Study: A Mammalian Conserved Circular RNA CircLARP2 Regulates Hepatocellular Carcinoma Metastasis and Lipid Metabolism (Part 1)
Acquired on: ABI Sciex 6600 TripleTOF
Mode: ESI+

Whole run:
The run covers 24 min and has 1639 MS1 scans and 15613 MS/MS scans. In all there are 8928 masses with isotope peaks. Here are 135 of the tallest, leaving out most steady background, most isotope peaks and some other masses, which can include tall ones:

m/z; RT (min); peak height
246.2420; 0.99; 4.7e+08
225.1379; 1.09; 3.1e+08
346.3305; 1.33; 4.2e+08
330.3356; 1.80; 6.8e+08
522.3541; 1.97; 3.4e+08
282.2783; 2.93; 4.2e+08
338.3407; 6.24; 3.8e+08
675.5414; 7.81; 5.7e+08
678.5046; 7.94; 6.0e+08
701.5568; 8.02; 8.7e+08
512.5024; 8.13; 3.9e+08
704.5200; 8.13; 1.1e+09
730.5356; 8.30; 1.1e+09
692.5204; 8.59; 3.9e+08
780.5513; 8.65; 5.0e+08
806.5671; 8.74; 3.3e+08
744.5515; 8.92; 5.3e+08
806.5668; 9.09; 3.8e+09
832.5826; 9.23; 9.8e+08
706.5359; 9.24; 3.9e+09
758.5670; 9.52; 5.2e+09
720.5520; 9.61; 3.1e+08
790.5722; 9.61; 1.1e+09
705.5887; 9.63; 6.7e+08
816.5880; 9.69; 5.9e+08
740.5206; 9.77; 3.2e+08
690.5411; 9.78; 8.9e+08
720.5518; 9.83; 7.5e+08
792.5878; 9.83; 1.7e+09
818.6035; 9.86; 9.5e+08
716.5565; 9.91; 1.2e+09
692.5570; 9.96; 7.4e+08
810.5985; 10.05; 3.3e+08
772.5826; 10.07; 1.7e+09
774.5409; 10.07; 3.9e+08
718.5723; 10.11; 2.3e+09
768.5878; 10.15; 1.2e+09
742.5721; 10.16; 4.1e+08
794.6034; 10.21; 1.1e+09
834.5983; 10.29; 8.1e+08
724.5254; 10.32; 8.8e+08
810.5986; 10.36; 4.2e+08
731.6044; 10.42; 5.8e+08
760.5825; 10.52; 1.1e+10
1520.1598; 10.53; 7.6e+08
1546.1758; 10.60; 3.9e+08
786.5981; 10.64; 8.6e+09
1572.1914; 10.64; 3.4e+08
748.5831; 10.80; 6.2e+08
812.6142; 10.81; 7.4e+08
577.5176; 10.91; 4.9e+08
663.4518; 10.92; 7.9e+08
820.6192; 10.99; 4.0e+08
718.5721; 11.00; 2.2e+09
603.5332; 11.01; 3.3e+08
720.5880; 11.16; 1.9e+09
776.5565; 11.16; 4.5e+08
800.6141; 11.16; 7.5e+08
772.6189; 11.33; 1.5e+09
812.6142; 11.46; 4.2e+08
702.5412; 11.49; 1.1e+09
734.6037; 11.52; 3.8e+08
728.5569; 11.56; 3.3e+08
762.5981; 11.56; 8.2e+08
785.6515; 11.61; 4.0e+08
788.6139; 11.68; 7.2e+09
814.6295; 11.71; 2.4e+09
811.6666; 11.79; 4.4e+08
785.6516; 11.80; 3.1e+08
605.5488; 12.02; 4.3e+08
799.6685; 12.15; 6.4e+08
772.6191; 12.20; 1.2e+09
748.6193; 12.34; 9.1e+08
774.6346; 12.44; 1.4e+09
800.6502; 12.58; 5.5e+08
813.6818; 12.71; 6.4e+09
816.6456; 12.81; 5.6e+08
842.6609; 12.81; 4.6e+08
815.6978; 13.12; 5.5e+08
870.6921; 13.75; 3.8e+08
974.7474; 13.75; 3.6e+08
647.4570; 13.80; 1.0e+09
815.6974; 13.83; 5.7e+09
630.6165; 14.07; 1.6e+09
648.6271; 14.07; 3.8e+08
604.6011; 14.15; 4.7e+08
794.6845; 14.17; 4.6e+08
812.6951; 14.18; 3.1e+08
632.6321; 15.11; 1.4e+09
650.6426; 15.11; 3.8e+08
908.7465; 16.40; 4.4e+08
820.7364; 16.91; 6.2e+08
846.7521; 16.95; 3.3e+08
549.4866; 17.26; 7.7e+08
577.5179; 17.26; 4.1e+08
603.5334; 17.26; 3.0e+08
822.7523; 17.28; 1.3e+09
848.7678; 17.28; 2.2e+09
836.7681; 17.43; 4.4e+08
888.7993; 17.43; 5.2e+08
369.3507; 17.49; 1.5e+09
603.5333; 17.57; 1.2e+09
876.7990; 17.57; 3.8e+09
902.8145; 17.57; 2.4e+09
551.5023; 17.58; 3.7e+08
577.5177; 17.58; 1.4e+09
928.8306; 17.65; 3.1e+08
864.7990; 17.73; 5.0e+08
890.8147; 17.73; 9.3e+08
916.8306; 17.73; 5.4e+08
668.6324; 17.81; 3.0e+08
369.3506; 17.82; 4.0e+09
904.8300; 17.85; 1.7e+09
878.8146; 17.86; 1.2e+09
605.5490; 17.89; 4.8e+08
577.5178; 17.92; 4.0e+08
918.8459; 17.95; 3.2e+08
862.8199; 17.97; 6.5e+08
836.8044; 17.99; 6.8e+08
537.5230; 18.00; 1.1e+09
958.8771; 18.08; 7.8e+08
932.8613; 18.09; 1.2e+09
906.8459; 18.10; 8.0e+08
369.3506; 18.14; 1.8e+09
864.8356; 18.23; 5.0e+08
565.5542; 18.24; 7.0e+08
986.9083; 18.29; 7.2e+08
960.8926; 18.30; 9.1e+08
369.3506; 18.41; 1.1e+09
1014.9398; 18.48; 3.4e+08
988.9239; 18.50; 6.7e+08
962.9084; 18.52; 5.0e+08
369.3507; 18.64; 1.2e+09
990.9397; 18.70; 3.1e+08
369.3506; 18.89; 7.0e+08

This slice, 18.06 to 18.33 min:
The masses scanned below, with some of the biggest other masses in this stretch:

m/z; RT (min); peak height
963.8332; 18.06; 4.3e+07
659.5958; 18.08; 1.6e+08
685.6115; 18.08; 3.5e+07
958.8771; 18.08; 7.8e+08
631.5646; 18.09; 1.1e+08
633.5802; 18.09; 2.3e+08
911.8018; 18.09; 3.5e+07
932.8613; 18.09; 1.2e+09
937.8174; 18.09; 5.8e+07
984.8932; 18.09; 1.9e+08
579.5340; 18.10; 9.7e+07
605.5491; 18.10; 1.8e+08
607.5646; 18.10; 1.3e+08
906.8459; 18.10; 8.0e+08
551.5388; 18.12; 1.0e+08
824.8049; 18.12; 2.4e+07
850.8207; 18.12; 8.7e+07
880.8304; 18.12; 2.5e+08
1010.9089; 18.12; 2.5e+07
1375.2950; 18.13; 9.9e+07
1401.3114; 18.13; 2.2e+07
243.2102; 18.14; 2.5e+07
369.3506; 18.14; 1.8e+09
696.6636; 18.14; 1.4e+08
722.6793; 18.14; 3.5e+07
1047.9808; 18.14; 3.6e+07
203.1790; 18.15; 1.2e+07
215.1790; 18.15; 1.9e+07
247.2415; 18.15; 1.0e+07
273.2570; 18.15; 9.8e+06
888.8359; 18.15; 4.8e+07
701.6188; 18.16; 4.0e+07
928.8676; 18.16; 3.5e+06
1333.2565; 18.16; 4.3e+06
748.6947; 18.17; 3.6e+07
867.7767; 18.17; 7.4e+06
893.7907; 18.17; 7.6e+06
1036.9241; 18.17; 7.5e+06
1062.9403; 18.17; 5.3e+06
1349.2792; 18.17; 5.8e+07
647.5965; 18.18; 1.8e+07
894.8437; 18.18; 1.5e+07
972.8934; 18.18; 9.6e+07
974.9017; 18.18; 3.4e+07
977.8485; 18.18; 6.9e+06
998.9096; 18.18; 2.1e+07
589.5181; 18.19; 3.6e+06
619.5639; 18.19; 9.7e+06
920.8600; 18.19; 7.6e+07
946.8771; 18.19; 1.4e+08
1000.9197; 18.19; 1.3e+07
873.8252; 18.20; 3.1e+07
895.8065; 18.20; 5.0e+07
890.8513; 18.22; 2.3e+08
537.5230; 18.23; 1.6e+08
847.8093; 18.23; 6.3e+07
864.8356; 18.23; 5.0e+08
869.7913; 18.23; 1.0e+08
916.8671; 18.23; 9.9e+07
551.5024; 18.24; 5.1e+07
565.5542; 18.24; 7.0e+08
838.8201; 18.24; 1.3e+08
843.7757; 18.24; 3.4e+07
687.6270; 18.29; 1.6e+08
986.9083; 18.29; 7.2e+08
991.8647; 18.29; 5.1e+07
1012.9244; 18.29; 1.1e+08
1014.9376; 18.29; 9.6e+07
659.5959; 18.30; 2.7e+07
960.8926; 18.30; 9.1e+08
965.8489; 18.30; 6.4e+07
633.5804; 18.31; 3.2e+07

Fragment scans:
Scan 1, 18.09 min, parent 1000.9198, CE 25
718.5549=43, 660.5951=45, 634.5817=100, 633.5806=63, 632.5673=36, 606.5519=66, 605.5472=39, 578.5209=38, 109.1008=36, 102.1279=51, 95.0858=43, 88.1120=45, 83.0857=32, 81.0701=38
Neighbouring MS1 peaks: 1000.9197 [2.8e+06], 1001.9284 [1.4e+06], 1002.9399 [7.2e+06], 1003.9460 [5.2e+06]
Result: Fragments with one fitting formula: 109.1008 C8H13+, 102.1279 C6H16N+, 95.0858 C7H11+, 88.1120 C5H14N+, 83.0857 C6H11+, 81.0701 C6H9+.

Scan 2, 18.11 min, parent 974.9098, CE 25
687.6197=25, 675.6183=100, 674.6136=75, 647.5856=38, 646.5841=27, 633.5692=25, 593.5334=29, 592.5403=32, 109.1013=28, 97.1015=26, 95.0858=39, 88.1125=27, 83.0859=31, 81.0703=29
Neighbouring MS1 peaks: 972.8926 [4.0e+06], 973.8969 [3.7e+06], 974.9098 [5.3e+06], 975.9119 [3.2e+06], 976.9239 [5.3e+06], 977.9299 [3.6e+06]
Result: The ion is C62H120NO6+.
Peak assignments:
  81.0703 = C6H9+
  83.0859 = C6H11+
  95.0858 = C7H11+
  97.1015 = C7H13+
  109.1013 = C8H13+
  633.5692 = C40H75NO4+•
  647.5856 = C41H77NO4+•
  675.6183 = C43H81NO4+•

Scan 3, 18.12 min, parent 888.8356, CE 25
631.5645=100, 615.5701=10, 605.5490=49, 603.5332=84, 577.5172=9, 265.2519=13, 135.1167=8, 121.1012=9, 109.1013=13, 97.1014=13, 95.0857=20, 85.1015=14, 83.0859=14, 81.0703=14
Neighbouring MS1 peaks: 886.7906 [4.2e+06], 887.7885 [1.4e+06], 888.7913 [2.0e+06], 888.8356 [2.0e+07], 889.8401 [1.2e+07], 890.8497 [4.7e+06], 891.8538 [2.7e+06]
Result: Ion formula probably C57H110NO5+.
Peak assignments:
  81.0703 = C6H9+
  83.0859 = C6H11+
  85.1015 = C6H13+
  95.0857 = C7H11+
  97.1014 = C7H13+
  109.1013 = C8H13+
  121.1012 = C9H13+
  135.1167 = C10H15+
  265.2519 = C18H33O+
  603.5332 = C39H71O4+
  605.5490 = C39H73O4+
  615.5701 = C41H75O3+
  631.5645 = C41H75O4+

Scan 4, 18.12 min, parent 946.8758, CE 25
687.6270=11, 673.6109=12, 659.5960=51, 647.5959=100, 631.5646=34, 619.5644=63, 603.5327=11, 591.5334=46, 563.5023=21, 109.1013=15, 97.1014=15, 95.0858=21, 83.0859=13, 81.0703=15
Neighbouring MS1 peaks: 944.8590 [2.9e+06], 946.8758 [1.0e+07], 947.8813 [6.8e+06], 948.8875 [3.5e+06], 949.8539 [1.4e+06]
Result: Lipid: TG 57:2 (C60H112O6, [M+NH4]+).
Peak assignments:
  81.0703 = C6H9+
  83.0859 = C6H11+
  95.0858 = C7H11+
  97.1014 = C7H13+
  109.1013 = C8H13+
  563.5023 = C36H67O4+
  591.5334 = C38H71O4+
  619.5644 = C40H75O4+
  631.5646 = C41H75O4+
  647.5959 = C42H79O4+
  659.5960 = C43H79O4+
  687.6270 = C45H83O4+

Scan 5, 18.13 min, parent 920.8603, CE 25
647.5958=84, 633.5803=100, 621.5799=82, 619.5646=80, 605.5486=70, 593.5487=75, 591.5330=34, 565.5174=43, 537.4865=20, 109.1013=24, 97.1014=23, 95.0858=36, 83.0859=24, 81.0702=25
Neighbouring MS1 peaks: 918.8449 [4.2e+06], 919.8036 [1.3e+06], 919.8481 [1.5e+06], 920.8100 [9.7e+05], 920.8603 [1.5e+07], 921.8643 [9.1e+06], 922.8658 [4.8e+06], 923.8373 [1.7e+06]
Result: The ion is C58H114NO6+.
Peak assignments:
  81.0702 = C6H9+
  83.0859 = C6H11+
  95.0858 = C7H11+
  97.1014 = C7H13+
  109.1013 = C8H13+
  537.4865 = C34H65O4+
  619.5646 = C40H75O4+
  633.5803 = C41H77O4+
  647.5958 = C42H79O4+

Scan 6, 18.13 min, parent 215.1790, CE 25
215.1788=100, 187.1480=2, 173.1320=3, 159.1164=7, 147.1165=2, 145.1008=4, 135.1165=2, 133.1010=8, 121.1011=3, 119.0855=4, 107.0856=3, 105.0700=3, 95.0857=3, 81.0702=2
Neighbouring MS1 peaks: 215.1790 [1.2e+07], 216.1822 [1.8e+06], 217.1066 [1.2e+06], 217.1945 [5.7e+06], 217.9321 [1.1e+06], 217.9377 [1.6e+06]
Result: The ion is C16H23+.
Peak assignments:
  81.0702 = C6H9+
  95.0857 = C7H11+
  105.0700 = C8H9+
  107.0856 = C8H11+
  119.0855 = C9H11+ loss of C7H12
  121.1011 = C9H13+ loss of C7H10
  133.1010 = C10H13+ loss of C6H10
  135.1165 = C10H15+ loss of C6H8
  145.1008 = C11H13+ loss of C5H10
  147.1165 = C11H15+ loss of C5H8
  159.1164 = C12H15+ loss of C4H8
  173.1320 = C13H17+ loss of C3H6
  187.1480 = C14H19+ loss of C2H4
  215.1788 = C16H23+ precursor

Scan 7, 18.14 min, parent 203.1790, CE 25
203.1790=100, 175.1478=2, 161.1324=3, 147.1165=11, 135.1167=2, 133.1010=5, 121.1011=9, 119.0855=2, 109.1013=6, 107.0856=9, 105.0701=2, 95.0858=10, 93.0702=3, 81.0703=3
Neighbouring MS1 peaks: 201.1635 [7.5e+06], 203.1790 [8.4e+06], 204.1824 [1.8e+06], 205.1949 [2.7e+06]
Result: The ion is C15H23+.
Peak assignments:
  81.0703 = C6H9+
  93.0702 = C7H9+
  95.0858 = C7H11+
  105.0701 = C8H9+ loss of C7H14
  107.0856 = C8H11+ loss of C7H12
  109.1013 = C8H13+ loss of C7H10
  119.0855 = C9H11+ loss of C6H12
  121.1011 = C9H13+ loss of C6H10
  133.1010 = C10H13+ loss of C5H10
  135.1167 = C10H15+ loss of C5H8
  147.1165 = C11H15+ loss of C4H8
  161.1324 = C12H17+ loss of C3H6
  175.1478 = C13H19+ loss of C2H4
  203.1790 = C15H23+ precursor

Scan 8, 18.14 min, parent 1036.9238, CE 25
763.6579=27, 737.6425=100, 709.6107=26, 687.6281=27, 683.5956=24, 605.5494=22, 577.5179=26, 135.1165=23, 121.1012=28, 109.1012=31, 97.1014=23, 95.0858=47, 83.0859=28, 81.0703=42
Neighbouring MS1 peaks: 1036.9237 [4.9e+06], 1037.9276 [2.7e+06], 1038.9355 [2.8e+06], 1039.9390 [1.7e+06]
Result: Ion formula probably C67H122NO6+.
Peak assignments:
  81.0703 = C6H9+
  83.0859 = C6H11+
  95.0858 = C7H11+
  97.1014 = C7H13+
  109.1012 = C8H13+
  121.1012 = C9H13+
  135.1165 = C10H15+
  577.5179 = C37H69O4+
  605.5494 = C39H73O4+
  683.5956 = C45H79O4+
  687.6281 = C45H83O4+
  737.6425 = C49H85O4+
  763.6579 = C51H87O4+

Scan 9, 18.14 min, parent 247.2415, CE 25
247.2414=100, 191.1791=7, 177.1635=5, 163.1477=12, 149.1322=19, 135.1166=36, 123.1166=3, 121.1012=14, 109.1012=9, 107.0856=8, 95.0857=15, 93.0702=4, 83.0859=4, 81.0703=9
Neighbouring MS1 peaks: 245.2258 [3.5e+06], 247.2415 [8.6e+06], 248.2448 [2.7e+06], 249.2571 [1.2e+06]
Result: The ion is C18H31+.
Peak assignments:
  81.0703 = C6H9+
  83.0859 = C6H11+
  93.0702 = C7H9+
  95.0857 = C7H11+
  107.0856 = C8H11+
  109.1012 = C8H13+
  121.1012 = C9H13+
  123.1166 = C9H15+
  135.1166 = C10H15+
  149.1322 = C11H17+ loss of C7H14
  163.1477 = C12H19+ loss of C6H12
  177.1635 = C13H21+ loss of C5H10
  191.1791 = C14H23+ loss of C4H8
  247.2414 = C18H31+ precursor

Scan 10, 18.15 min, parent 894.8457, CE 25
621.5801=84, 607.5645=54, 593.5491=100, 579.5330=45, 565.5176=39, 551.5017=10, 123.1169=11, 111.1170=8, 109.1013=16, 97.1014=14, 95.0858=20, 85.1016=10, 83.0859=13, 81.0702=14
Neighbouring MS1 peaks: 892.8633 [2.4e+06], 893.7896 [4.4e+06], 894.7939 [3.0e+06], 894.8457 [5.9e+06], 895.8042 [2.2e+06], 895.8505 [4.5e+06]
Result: [M+NH4]+ of TG 53:0, C56H108O6 (rule-based lipid annotation). Sum composition; the individual chains are not resolved.
Peak assignments:
  81.0702 = C6H9+
  83.0859 = C6H11+
  85.1016 = C6H13+
  95.0858 = C7H11+
  97.1014 = C7H13+
  109.1013 = C8H13+
  111.1170 = C8H15+
  123.1169 = C9H15+
  565.5176 = C36H69O4+
  593.5491 = C38H73O4+
  607.5645 = C39H75O4+
  621.5801 = C40H77O4+

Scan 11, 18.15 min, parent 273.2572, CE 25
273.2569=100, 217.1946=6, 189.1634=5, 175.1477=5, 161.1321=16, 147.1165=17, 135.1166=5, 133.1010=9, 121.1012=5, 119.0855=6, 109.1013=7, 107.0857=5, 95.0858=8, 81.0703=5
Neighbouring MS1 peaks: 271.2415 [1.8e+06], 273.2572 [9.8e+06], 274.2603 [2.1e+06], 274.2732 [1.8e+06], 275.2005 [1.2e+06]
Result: The ion is C20H33+.
Peak assignments:
  81.0703 = C6H9+
  95.0858 = C7H11+
  107.0857 = C8H11+
  109.1013 = C8H13+
  119.0855 = C9H11+
  121.1012 = C9H13+
  133.1010 = C10H13+
  135.1166 = C10H15+
  147.1165 = C11H15+
  161.1321 = C12H17+
  175.1477 = C13H19+ loss of C7H14
  189.1634 = C14H21+ loss of C6H12
  217.1946 = C16H25+ loss of C4H8
  273.2569 = C20H33+ precursor

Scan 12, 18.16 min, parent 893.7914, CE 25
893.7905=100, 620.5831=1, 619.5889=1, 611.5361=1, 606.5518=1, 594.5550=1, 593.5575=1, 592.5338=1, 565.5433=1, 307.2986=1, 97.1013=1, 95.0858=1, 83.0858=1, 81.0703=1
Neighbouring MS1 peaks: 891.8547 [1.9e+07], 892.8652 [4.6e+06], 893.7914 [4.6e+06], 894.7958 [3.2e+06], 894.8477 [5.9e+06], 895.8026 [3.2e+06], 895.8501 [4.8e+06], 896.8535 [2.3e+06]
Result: Ion formula probably C57H106NaO5+. This ion alone may not settle the call.
Peak assignments:
  81.0703 = C6H9+
  83.0858 = C6H11+
  95.0858 = C7H11+
  97.1013 = C7H13+
  611.5361 = C39H72NaO3+
  893.7905 = C57H106NaO5+ precursor

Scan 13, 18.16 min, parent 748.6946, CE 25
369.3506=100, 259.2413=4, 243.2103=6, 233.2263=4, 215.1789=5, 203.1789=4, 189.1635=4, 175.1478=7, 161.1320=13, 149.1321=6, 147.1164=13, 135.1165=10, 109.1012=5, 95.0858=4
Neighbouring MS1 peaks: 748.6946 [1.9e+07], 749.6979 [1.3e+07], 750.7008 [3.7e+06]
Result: Lipid: CE 24:3 (C51H86O2, [M+NH4]+). Double-bond position and branching are not determined.
Peak assignments:
  95.0858 = C7H11+
  109.1012 = C8H13+
  135.1165 = C10H15+
  147.1164 = C11H15+
  149.1321 = C11H17+
  161.1320 = C12H17+
  175.1478 = C13H19+
  189.1635 = C14H21+
  203.1789 = C15H23+
  215.1789 = C16H23+
  243.2103 = C18H27+
  369.3506 = C27H45+

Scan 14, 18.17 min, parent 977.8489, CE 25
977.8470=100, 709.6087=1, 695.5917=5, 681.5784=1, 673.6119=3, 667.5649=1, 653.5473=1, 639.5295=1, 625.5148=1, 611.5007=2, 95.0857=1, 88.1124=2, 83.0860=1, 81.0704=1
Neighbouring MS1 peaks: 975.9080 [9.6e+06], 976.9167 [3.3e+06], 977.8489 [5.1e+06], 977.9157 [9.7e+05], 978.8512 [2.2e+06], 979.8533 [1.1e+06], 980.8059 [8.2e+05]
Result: The ion is C62H114NaO6+.
Peak assignments:
  81.0704 = C6H9+
  83.0860 = C6H11+
  95.0857 = C7H11+
  611.5007 = C38H68NaO4+
  653.5473 = C41H74NaO4+
  681.5784 = C43H78NaO4+
  709.6087 = C45H82NaO4+
  977.8470 = C62H114NaO6+ precursor

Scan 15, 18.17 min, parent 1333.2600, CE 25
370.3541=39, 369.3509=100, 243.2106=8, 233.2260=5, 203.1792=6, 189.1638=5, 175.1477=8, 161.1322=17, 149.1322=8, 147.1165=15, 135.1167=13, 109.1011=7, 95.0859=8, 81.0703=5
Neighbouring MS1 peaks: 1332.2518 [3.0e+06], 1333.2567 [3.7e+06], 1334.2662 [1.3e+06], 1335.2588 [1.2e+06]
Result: Fragments with one fitting formula: 161.1322 C12H17+, 149.1322 C11H17+, 147.1165 C11H15+, 135.1167 C10H15+, 109.1011 C8H13+, 95.0859 C7H11+, 81.0703 C6H9+.

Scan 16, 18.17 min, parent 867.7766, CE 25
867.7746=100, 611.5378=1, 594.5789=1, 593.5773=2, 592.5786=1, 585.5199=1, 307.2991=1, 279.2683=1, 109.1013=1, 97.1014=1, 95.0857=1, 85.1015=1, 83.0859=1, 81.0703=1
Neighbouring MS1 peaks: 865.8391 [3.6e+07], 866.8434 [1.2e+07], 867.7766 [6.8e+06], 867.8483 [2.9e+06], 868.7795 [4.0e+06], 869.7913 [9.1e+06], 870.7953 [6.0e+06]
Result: Ion formula probably C55H104NaO5+. A better scan would help confirm this.
Peak assignments:
  81.0703 = C6H9+
  83.0859 = C6H11+
  85.1015 = C6H13+
  95.0857 = C7H11+
  97.1014 = C7H13+
  109.1013 = C8H13+
  279.2683 = C19H35O+
  307.2991 = C21H39O+
  611.5378 = C39H72NaO3+
  867.7746 = C55H104NaO5+ precursor

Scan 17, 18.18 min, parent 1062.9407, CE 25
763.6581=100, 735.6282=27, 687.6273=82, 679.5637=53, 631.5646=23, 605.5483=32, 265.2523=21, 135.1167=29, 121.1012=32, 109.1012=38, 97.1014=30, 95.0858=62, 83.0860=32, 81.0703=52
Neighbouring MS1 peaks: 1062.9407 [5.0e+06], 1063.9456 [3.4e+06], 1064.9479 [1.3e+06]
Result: Ion C69H124NO6+, likely [M+NH4]+ of C69H120O6; structure open.
Peak assignments:
  81.0703 = C6H9+
  83.0860 = C6H11+
  95.0858 = C7H11+
  97.1014 = C7H13+
  109.1012 = C8H13+
  121.1012 = C9H13+
  135.1167 = C10H15+
  265.2523 = C18H33O+
  631.5646 = C41H75O4+
  687.6273 = C45H83O4+
  735.6282 = C49H83O4+
  763.6581 = C51H87O4+

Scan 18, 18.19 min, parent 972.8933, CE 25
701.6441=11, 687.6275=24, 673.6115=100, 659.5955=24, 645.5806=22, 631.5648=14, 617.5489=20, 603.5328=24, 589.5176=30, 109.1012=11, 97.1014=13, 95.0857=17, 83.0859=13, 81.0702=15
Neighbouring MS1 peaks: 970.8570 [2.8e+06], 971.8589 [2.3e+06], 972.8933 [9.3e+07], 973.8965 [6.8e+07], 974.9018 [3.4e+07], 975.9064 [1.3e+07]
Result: Lipid: TG 59:3 (C62H114O6, [M+NH4]+).
Peak assignments:
  81.0702 = C6H9+
  83.0859 = C6H11+
  95.0857 = C7H11+
  97.1014 = C7H13+
  109.1012 = C8H13+
  589.5176 = C38H69O4+
  617.5489 = C40H73O4+
  631.5648 = C41H75O4+
  645.5806 = C42H77O4+
  673.6115 = C44H81O4+
  687.6275 = C45H83O4+
  701.6441 = C46H85O4+

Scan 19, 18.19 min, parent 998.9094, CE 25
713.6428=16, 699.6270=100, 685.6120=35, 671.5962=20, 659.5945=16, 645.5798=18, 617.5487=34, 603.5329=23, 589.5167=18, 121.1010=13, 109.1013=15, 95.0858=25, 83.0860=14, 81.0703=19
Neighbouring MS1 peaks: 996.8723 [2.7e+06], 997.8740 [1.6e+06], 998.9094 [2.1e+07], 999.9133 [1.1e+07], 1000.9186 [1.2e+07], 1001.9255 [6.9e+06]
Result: [M+NH4]+ of TG 61:4, C64H116O6 (rule-based lipid annotation).
Peak assignments:
  81.0703 = C6H9+
  83.0860 = C6H11+
  95.0858 = C7H11+
  109.1013 = C8H13+
  121.1010 = C9H13+
  617.5487 = C40H73O4+
  671.5962 = C44H79O4+
  685.6120 = C45H81O4+
  699.6270 = C46H83O4+
  713.6428 = C47H85O4+

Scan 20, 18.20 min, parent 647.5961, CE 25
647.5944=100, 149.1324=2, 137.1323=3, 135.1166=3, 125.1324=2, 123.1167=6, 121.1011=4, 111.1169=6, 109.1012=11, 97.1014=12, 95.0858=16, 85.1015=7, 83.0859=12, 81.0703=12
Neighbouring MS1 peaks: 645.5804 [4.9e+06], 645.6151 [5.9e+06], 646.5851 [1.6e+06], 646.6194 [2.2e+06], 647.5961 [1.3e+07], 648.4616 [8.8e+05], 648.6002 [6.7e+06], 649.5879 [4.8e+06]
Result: Elutes with scan 4, whose fragments include this mass, so it may be a piece formed before the scan. From this scan alone: Ion formula probably C42H79O4+.
Peak assignments:
  81.0703 = C6H9+
  83.0859 = C6H11+
  85.1015 = C6H13+
  95.0858 = C7H11+
  97.1014 = C7H13+
  109.1012 = C8H13+
  111.1169 = C8H15+
  121.1011 = C9H13+
  123.1167 = C9H15+
  125.1324 = C9H17+
  135.1166 = C10H15+
  137.1323 = C10H17+
  149.1324 = C11H17+
  647.5944 = C42H79O4+ precursor

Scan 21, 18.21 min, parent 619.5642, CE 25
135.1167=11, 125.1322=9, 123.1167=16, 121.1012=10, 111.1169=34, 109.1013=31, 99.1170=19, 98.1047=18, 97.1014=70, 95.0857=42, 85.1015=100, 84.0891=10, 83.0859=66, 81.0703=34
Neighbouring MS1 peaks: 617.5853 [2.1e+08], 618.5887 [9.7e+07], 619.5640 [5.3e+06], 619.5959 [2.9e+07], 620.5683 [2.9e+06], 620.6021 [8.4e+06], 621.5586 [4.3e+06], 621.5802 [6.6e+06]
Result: Appears at about the same time as scan 4, whose fragments include this mass, so it may be a piece formed before the scan. Without that clue: Ion C40H75O4+, likely [M+H-H2O]+ of C40H76O5; structure open. The spectrum may be mixed.
Peak assignments:
  81.0703 = C6H9+
  83.0859 = C6H11+
  85.1015 = C6H13+
  95.0857 = C7H11+
  97.1014 = C7H13+
  99.1170 = C7H15+
  109.1013 = C8H13+
  111.1169 = C8H15+
  121.1012 = C9H13+
  123.1167 = C9H15+
  125.1322 = C9H17+
  135.1167 = C10H15+

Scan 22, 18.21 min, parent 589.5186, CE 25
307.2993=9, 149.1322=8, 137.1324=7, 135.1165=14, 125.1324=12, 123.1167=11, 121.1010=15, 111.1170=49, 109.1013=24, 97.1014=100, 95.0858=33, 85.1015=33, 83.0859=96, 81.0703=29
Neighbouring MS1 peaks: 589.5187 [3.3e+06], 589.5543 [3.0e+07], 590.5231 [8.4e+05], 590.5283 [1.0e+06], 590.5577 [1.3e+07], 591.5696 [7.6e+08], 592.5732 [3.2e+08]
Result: Ion formula probably C38H69O4+. The spectrum may be mixed.
Peak assignments:
  81.0703 = C6H9+
  83.0859 = C6H11+
  85.1015 = C6H13+
  95.0858 = C7H11+
  97.1014 = C7H13+
  109.1013 = C8H13+
  111.1170 = C8H15+
  121.1010 = C9H13+
  123.1167 = C9H15+
  125.1324 = C9H17+
  135.1165 = C10H15+
  137.1324 = C10H17+
  149.1322 = C11H17+
  307.2993 = C21H39O+

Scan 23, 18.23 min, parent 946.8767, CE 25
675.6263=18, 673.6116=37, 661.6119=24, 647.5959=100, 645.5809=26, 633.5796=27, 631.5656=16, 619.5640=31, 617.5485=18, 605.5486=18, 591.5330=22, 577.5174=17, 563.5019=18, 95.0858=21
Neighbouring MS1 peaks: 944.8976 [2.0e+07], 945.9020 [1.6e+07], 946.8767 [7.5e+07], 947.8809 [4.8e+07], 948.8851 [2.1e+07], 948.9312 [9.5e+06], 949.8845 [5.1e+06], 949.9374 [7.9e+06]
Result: [M+NH4]+ of TG 57:2, C60H112O6 (rule-based lipid annotation).
Peak assignments:
  95.0858 = C7H11+
  563.5019 = C36H67O4+
  631.5656 = C41H75O4+
  645.5809 = C42H77O4+
  647.5959 = C42H79O4+
  661.6119 = C43H81O4+
  673.6116 = C44H81O4+

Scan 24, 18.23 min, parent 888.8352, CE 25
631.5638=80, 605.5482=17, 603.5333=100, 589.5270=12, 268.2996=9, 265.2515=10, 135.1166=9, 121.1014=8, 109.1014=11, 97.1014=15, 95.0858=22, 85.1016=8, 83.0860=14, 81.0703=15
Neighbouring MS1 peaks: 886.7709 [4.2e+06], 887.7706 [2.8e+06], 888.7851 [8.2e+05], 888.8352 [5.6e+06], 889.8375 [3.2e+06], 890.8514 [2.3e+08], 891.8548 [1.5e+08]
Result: Ion formula probably C57H110NO5+.
Peak assignments:
  81.0703 = C6H9+
  83.0860 = C6H11+
  85.1016 = C6H13+
  95.0858 = C7H11+
  97.1014 = C7H13+
  109.1014 = C8H13+
  121.1014 = C9H13+
  135.1166 = C10H15+
  268.2996 = C18H38N+
  603.5333 = C39H71O4+

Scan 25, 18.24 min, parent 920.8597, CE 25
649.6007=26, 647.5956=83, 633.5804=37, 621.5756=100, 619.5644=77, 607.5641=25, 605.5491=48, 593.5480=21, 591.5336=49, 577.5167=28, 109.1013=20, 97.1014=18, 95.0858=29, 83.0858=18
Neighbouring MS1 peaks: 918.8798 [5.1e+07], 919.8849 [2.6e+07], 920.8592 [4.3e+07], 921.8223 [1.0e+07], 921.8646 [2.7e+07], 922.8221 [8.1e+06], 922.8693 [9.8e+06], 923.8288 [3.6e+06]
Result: The ion is C58H114NO6+.
Peak assignments:
  83.0858 = C6H11+
  95.0858 = C7H11+
  97.1014 = C7H13+
  109.1013 = C8H13+
  591.5336 = C38H71O4+
  605.5491 = C39H73O4+
  619.5644 = C40H75O4+
  633.5804 = C41H77O4+
  647.5956 = C42H79O4+

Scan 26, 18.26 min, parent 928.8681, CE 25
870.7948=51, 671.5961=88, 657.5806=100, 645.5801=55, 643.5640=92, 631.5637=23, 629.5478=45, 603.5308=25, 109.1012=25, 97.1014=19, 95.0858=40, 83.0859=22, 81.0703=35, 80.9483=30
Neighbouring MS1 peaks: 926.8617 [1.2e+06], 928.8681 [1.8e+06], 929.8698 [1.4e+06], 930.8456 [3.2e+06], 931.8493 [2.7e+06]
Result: Fragments with one fitting formula: 109.1012 C8H13+, 97.1014 C7H13+, 95.0858 C7H11+, 83.0859 C6H11+, 81.0703 C6H9+.

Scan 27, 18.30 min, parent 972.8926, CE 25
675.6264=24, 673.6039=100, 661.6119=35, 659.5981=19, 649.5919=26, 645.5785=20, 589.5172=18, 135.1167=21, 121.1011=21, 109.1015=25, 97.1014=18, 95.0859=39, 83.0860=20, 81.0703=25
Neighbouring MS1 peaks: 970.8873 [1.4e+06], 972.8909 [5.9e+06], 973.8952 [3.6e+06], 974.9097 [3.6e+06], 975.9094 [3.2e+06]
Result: The ion is C62H118NO6+.
Peak assignments:
  81.0703 = C6H9+
  83.0860 = C6H11+
  95.0859 = C7H11+
  97.1014 = C7H13+
  109.1015 = C8H13+
  121.1011 = C9H13+
  135.1167 = C10H15+
  659.5981 = C43H79O4+
  661.6119 = C43H81O4+

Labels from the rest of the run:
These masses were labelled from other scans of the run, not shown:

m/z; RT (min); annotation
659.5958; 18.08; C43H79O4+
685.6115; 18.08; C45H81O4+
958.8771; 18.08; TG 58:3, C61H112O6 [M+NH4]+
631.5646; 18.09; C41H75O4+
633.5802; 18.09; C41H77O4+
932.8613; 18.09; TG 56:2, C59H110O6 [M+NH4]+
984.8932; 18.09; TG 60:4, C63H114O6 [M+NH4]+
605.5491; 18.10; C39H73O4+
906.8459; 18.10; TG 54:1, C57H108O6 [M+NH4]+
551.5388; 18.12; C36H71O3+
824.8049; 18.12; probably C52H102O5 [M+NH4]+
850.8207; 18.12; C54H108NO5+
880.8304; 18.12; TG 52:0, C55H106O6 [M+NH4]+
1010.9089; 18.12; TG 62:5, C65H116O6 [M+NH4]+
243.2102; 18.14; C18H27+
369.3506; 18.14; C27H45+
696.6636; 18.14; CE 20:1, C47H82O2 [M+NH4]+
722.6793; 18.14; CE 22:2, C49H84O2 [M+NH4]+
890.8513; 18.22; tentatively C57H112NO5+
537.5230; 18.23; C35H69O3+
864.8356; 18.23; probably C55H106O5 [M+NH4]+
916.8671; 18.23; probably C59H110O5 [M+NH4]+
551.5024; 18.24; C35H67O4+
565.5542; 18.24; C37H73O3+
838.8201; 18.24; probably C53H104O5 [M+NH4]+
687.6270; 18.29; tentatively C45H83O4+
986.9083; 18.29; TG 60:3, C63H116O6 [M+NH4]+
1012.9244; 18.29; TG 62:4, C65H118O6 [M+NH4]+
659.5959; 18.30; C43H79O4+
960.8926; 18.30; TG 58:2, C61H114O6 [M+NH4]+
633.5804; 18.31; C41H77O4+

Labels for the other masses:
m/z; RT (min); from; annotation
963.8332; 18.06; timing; probably [M+Na]+ of the molecule that gives 958.8771 (TG 58:3)
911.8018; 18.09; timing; probably [M+Na]+ of the molecule that gives 906.8459 (TG 54:1)
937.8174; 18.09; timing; probably [M+Na]+ of the molecule that gives 932.8613 (TG 56:2)
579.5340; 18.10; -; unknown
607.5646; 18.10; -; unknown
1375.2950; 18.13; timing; probably [2M+NH4]+ of the molecule that gives 696.6636 (CE 20:1)
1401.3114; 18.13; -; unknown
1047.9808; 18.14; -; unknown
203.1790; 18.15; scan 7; C15H23+
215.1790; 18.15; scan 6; C16H23+
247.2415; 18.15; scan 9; C18H31+
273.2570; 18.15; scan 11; C20H33+
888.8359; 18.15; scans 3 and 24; tentatively C57H110NO5+
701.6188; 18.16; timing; probably [M+Na]+ of the molecule that gives 696.6636 (CE 20:1)
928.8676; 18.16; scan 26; unknown
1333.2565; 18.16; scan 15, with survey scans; probably an isotope peak of 1332.2531
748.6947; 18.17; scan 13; CE 24:3, C51H86O2 [M+NH4]+
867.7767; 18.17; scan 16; tentatively C55H104NaO5+
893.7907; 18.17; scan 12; tentatively C57H106NaO5+
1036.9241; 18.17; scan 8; tentatively C67H122NO6+
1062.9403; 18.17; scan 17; probably C69H120O6 [M+NH4]+
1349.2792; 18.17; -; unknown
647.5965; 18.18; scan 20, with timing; C42H79O4+, probably an in-source fragment of the molecule that gives 946.8771 (TG 57:2)
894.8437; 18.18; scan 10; TG 53:0, C56H108O6 [M+NH4]+
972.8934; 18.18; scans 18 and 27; TG 59:3, C62H114O6 [M+NH4]+
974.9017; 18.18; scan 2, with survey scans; probably an isotope peak of 972.8934, and not the ion that its scan alone suggests
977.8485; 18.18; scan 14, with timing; probably [M+Na]+ of the molecule that gives 972.8934 (TG 59:3)
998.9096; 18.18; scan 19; TG 61:4, C64H116O6 [M+NH4]+
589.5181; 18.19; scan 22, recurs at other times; tentatively C38H69O4+ (the spectrum may be mixed) (perhaps background, or a peak's tail)
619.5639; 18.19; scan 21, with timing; C40H75O4+, probably an in-source fragment of the molecule that gives 946.8771 (TG 57:2)
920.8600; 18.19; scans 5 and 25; C58H114NO6+
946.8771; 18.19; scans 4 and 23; TG 57:2, C60H112O6 [M+NH4]+
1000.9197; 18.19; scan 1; unknown
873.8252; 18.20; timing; probably [M+H]+ of the molecule that gives 890.8513 (tentatively C57H108O5)
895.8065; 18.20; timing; probably [M+Na]+ of the molecule that gives 890.8513 (tentatively C57H108O5)
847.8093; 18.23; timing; probably [M+H]+ of the molecule that gives 864.8356 (C55H106O5)
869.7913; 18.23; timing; probably [M+Na]+ of the molecule that gives 864.8356 (C55H106O5)
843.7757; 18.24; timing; probably [M+Na]+ of the molecule that gives 838.8201 (C53H104O5)
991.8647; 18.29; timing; probably [M+Na]+ of the molecule that gives 986.9083 (TG 60:3)
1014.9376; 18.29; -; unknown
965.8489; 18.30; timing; probably [M+Na]+ of the molecule that gives 960.8926 (TG 58:2)

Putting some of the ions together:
- At 18.08 min, 2 masses probably come from one molecule, TG 58:3 (C61H112O6): 958.8771 [M+NH4]+ and 963.8332 [M+Na]+.
- At 18.09 min, 2 masses probably come from one molecule, TG 56:2 (C59H110O6): 932.8613 [M+NH4]+ and 937.8174 [M+Na]+.
- At 18.10 min, 2 masses probably come from one molecule, TG 54:1 (C57H108O6): 906.8459 [M+NH4]+ and 911.8018 [M+Na]+.
- At 18.14 min, 3 masses probably come from one molecule, CE 20:1 (C47H82O2): 696.6636 [M+NH4]+, 701.6188 [M+Na]+ and 1375.2950 [2M+NH4]+.
- At 18.18 min, 2 masses probably come from one molecule, TG 59:3 (C62H114O6): 972.8934 [M+NH4]+ and 977.8485 [M+Na]+.
- At 18.19 min, 3 masses probably come from one molecule, TG 57:2 (C60H112O6): 946.8771 [M+NH4]+, 619.5639 fragment and 647.5965 fragment.
- At 18.22 min, 3 masses probably come from one molecule, C57H108O5: 890.8513 [M+NH4]+, 873.8252 [M+H]+ and 895.8065 [M+Na]+.
- At 18.23 min, 3 masses probably come from one molecule, C55H106O5: 864.8356 [M+NH4]+, 847.8093 [M+H]+ and 869.7913 [M+Na]+.
- At 18.24 min, 2 masses probably come from one molecule, C53H104O5: 838.8201 [M+NH4]+ and 843.7757 [M+Na]+.
- At 18.29 min, 2 masses probably come from one molecule, TG 60:3 (C63H116O6): 986.9083 [M+NH4]+ and 991.8647 [M+Na]+.
- At 18.30 min, 2 masses probably come from one molecule, TG 58:2 (C61H114O6): 960.8926 [M+NH4]+ and 965.8489 [M+Na]+.